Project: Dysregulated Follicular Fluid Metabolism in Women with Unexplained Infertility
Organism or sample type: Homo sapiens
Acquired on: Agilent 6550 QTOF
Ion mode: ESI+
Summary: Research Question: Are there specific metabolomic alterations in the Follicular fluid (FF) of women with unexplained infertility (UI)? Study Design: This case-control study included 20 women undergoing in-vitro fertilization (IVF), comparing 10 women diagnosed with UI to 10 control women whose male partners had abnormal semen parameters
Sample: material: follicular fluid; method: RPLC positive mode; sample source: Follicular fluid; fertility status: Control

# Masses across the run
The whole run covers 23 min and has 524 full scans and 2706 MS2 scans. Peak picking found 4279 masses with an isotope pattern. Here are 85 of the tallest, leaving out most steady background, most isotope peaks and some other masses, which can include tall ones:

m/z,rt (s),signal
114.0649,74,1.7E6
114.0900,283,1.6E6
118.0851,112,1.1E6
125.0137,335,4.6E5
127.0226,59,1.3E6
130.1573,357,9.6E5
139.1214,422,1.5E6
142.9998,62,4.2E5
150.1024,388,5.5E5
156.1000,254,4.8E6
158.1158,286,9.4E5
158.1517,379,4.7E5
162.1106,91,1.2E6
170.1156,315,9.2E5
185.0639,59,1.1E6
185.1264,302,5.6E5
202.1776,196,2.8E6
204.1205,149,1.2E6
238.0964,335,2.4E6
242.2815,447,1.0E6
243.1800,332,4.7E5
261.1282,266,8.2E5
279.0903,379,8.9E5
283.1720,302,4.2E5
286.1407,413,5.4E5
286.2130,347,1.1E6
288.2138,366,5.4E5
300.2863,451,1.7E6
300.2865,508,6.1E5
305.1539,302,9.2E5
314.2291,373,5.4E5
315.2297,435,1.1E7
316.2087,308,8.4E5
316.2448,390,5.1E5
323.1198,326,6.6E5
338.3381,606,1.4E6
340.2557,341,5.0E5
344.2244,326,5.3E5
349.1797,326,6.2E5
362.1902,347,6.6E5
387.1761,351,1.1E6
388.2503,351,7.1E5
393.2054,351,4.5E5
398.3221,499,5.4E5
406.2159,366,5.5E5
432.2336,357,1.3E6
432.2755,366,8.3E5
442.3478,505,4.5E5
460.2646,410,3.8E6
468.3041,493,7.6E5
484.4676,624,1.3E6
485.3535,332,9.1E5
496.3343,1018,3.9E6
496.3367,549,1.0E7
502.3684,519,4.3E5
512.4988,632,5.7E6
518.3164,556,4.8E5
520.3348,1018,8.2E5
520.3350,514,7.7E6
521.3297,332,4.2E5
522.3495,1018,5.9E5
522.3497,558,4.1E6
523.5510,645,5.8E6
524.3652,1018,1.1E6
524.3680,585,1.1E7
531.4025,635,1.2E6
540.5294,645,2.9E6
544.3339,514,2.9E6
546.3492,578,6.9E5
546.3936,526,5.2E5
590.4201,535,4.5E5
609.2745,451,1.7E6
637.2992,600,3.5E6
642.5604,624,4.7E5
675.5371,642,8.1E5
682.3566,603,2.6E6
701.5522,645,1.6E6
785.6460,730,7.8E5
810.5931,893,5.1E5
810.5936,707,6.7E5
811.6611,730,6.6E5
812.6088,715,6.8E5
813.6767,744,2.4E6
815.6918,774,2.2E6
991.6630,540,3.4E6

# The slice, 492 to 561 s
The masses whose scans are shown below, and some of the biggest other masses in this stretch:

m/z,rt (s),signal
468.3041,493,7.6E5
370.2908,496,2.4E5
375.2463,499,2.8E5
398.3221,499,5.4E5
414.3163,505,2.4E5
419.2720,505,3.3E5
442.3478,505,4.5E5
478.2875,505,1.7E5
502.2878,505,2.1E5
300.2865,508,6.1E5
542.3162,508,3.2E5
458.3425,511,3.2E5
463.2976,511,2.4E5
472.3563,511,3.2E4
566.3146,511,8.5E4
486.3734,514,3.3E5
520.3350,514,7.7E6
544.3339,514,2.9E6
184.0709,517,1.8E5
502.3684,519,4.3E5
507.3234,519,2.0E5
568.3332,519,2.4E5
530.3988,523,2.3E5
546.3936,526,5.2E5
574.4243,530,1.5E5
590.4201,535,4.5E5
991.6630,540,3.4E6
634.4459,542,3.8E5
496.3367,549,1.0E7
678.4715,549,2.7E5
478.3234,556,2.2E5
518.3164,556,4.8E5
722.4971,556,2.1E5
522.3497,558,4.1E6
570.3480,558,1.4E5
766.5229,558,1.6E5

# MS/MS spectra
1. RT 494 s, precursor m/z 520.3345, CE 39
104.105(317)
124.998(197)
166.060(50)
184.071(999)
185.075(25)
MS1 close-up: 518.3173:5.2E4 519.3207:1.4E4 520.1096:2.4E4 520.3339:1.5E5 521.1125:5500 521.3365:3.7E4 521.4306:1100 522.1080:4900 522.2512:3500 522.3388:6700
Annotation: lysophosphatidylcholine; LPC 18:2; C26H50NO7P; [M+H]+.
Assigned peaks: 184.071 = C5H15NO4P+; 104.105 = C5H14NO+

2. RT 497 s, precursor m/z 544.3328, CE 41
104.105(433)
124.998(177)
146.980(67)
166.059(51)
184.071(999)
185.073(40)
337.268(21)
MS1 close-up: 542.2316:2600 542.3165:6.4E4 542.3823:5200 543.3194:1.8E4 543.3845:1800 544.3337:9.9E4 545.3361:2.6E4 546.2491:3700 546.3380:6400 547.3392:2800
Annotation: Probably LPC 20:4, C28H50NO7P, as [M+H]+. A better scan would help confirm this.
Assigned peaks: 184.071 = C5H15NO4P+; 124.998 = C2H6O4P+

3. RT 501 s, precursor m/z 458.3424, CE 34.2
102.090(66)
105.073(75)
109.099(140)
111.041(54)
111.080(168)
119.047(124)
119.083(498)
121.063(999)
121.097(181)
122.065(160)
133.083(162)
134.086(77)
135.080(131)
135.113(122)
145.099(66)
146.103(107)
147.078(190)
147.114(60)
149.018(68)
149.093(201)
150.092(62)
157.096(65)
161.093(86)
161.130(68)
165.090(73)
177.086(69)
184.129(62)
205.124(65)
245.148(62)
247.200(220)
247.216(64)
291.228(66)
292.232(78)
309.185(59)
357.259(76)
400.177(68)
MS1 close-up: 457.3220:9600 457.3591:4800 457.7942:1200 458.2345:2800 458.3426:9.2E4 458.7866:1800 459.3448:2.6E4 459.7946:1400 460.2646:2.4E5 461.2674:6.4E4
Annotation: Best ion formula, uncertain: C25H48NO6+. This spectrum alone may not be enough to confirm it. Some main peaks are unassigned, so the spectrum may be mixed.

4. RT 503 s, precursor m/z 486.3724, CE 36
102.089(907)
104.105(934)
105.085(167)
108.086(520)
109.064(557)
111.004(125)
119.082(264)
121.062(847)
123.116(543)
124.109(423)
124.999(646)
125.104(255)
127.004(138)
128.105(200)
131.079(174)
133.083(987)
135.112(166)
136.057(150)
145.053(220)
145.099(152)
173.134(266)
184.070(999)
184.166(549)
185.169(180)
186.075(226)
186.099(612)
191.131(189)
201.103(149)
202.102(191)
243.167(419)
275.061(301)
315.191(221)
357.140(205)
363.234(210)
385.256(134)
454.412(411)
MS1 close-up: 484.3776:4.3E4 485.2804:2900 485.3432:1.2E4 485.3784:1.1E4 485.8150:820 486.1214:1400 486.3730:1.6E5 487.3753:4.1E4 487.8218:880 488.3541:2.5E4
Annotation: Fragments with one fitting formula: 135.112 C5H15N2O2+, 123.116 C9H15+.

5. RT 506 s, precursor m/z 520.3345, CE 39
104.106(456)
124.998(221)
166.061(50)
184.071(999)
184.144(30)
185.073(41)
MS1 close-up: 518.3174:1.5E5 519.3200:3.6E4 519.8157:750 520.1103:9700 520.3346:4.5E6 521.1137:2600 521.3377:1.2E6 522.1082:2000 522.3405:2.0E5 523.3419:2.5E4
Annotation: Lipid: LPC 18:2 (C26H50NO7P, [M+H]+).
Assigned peaks: 184.071 = C5H15NO4P+; 166.061 = C5H13NO3P+; 124.998 = C2H6O4P+; 104.106 = C5H14NO+

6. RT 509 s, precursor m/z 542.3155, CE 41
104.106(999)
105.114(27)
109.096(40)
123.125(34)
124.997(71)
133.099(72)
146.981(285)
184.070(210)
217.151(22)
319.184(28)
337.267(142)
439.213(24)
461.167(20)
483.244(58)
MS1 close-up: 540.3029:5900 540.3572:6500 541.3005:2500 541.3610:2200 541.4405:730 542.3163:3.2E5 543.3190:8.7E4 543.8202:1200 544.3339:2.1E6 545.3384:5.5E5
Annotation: Probably LPC 18:2, C26H50NO7P, as [M+Na]+. Another ion of the same compound would help confirm this.
Assigned peaks: 483.244 = C23H41NaO7P+ (loss of C3H9N); 337.267 = C19H38NaO3+; 146.981 = C2H5NaO4P+; 133.099 = C10H13+; 104.106 = C5H14NO+

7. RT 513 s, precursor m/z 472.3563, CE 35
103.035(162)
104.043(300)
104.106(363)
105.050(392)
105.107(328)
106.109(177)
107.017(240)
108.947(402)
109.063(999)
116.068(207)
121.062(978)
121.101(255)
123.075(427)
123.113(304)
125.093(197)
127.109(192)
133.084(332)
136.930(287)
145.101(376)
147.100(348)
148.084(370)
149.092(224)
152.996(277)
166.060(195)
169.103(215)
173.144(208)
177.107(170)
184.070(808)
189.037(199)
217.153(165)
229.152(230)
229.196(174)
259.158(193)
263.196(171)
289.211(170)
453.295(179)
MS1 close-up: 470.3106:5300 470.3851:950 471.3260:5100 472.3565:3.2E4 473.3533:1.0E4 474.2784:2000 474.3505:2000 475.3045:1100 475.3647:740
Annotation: Fragments with one fitting formula: 145.101 C11H13+, 121.101 C9H13+, 104.106 C5H14NO+.

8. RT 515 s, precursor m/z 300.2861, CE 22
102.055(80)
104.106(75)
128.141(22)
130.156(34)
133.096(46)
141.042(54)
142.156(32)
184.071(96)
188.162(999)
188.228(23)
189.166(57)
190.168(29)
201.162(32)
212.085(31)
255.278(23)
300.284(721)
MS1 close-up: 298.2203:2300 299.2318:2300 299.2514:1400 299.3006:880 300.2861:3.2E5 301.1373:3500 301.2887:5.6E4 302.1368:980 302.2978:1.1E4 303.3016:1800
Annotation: Formula candidates: C18H38NO2+ 0.30.

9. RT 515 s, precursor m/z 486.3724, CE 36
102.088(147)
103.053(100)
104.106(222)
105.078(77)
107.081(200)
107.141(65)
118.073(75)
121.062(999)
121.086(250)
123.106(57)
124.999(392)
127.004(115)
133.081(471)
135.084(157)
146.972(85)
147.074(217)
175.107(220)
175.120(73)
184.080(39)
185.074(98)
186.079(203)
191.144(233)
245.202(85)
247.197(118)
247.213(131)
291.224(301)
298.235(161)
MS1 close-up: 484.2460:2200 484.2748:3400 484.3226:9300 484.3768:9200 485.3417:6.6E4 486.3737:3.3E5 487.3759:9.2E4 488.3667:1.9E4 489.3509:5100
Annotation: Fragments with one fitting formula: 147.074 C5H11N2O3+, 121.086 C5H13O3+, 104.106 C5H14NO+, 103.053 C8H7+.

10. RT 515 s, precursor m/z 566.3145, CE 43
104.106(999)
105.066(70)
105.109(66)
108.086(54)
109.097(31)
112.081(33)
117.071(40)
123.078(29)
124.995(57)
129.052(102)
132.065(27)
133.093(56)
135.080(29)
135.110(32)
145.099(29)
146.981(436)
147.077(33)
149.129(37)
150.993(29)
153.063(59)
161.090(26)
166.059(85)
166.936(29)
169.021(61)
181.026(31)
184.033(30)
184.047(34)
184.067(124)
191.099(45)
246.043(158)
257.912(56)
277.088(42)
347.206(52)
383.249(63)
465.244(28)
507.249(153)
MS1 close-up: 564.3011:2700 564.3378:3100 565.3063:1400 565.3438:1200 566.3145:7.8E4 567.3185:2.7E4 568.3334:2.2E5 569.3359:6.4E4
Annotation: This mass peaks at the same time as that of scan 2, and the two masses fit one molecule, C28H50NO7P, as [M+H]+ there and [M+Na]+ here. So this ion is probably C28H50NNaO7P+.
Assigned peaks: 146.981 = C2H5NaO4P+; 129.052 = C4H10NaO3+; 104.106 = C5H14NO+

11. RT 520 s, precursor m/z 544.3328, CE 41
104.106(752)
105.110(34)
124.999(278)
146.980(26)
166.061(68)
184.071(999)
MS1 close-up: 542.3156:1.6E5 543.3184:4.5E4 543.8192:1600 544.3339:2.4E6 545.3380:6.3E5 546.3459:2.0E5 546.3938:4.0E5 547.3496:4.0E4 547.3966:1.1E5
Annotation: Probably LPC 20:4, C28H50NO7P, as [M+H]+.
Assigned peaks: 184.071 = C5H15NO4P+; 166.061 = C5H13NO3P+; 124.999 = C2H6O4P+; 104.106 = C5H14NO+

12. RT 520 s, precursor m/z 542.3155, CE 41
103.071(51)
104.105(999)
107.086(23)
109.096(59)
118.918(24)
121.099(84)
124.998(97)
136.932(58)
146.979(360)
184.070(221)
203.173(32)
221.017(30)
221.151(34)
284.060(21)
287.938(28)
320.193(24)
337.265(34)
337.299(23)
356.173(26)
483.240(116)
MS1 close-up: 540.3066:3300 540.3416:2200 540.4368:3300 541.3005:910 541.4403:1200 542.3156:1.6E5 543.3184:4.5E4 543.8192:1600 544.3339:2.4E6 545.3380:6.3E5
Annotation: Probably LPC 18:2, C26H50NO7P, as [M+Na]+.
Assigned peaks: 121.099 = C9H13+; 104.105 = C5H14NO+

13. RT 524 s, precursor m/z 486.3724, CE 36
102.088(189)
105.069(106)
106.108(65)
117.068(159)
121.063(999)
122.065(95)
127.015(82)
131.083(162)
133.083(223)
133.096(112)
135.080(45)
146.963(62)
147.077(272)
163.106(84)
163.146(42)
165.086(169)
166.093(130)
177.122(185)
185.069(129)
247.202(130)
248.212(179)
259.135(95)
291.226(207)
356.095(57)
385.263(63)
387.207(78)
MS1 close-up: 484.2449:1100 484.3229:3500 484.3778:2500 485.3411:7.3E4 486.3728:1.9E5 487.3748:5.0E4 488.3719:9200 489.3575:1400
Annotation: Fragments with one fitting formula: 163.106 C6H15N2O3+, 133.096 C5H13N2O2+, 117.068 C9H9+, 105.069 C8H9+.

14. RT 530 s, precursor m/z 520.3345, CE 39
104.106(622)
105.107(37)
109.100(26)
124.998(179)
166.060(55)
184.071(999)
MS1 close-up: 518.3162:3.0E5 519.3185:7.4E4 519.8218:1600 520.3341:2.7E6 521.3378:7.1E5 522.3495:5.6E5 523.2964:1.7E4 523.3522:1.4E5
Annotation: lysophosphatidylcholine; LPC 18:2; C26H50NO7P; [M+H]+.
Assigned peaks: 184.071 = C5H15NO4P+; 124.998 = C2H6O4P+; 104.106 = C5H14NO+

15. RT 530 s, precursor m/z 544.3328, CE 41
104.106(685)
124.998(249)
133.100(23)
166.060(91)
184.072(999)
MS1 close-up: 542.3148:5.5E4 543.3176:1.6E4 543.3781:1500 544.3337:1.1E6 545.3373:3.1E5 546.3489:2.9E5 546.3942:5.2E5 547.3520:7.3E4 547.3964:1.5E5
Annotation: Ion formula C26H52NNaO7P+; adduct and structure open. Another ion of the same compound would help confirm this.
Assigned peaks: 104.106 = C5H14NO+

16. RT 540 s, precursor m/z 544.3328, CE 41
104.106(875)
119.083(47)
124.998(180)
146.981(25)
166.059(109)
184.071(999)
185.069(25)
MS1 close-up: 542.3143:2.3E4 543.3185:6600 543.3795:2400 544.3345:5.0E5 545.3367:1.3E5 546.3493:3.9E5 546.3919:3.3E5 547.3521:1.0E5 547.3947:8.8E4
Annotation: Ion formula C26H52NNaO7P+; adduct and structure open. Another ion of the same compound would help confirm this.
Assigned peaks: 104.106 = C5H14NO+

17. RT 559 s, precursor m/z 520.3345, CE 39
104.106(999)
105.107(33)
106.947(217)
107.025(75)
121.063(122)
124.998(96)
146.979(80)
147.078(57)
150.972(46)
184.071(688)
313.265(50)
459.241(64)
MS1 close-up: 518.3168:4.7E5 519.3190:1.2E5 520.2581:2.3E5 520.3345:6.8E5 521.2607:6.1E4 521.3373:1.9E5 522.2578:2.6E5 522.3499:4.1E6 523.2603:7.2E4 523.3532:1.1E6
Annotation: C26H51NO7P+; most likely C26H50NO7P as [M+H]+. No structure assigned.
Assigned peaks: 184.071 = C5H15NO4P+; 124.998 = C2H6O4P+; 104.106 = C5H14NO+

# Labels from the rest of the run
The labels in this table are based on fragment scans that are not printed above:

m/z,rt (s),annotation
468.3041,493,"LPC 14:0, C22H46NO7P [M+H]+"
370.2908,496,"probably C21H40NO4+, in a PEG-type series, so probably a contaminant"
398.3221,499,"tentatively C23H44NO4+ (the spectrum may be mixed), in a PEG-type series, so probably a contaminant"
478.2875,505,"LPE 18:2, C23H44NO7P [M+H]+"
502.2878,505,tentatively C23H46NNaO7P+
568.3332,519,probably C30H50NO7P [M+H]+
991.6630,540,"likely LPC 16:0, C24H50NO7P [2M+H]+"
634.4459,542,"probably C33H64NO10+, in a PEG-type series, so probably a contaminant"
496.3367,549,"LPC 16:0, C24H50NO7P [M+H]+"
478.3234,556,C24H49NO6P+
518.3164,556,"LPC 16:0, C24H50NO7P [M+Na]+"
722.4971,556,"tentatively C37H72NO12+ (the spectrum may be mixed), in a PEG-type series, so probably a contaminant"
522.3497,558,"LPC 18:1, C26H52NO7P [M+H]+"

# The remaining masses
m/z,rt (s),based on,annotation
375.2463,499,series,"likely a PEG-type polymer or detergent, one of a series 44.026 Da apart in neutral mass"
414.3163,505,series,"likely a PEG-type polymer or detergent, one of a series 44.026 Da apart in neutral mass"
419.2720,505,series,"likely a PEG-type polymer or detergent, one of a series 44.026 Da apart in neutral mass"
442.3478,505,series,"likely a PEG-type polymer or detergent, one of a series 44.026 Da apart in neutral mass"
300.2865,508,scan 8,no label
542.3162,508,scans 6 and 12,"likely LPC 18:2, C26H50NO7P [M+Na]+"
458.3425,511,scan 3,"tentatively C25H48NO6+ (the spectrum may be mixed), in a PEG-type series, so probably a contaminant"
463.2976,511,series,"likely a PEG-type polymer or detergent, one of a series 44.026 Da apart in neutral mass"
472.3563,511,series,"likely a PEG-type polymer or detergent, one of a series 44.026 Da apart in neutral mass"
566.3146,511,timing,probably [M+Na]+ of the molecule that gives 544.3339 (likely LPC 20:4)
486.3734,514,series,"likely a PEG-type polymer or detergent, one of a series 44.026 Da apart in neutral mass"
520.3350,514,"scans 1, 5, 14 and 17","LPC 18:2, C26H50NO7P [M+H]+"
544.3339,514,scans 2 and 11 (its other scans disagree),"likely LPC 20:4, C28H50NO7P [M+H]+"
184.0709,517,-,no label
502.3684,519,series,"likely a PEG-type polymer or detergent, one of a series 44.026 Da apart in neutral mass"
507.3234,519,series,"likely a PEG-type polymer or detergent, one of a series 44.026 Da apart in neutral mass"
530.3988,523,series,"likely a PEG-type polymer or detergent, one of a series 44.026 Da apart in neutral mass"
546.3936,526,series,"likely a PEG-type polymer or detergent, one of a series 44.026 Da apart in neutral mass"
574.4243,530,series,"likely a PEG-type polymer or detergent, one of a series 44.026 Da apart in neutral mass"
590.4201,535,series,"likely a PEG-type polymer or detergent, one of a series 44.026 Da apart in neutral mass"
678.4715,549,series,"likely a PEG-type polymer or detergent, one of a series 44.026 Da apart in neutral mass"
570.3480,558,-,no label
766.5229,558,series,"likely a PEG-type polymer or detergent, one of a series 44.026 Da apart in neutral mass"

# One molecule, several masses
- At 514 s, 2 masses probably come from one molecule, likely LPC 20:4 (C28H50NO7P): 544.3339 [M+H]+ and 566.3146 [M+Na]+.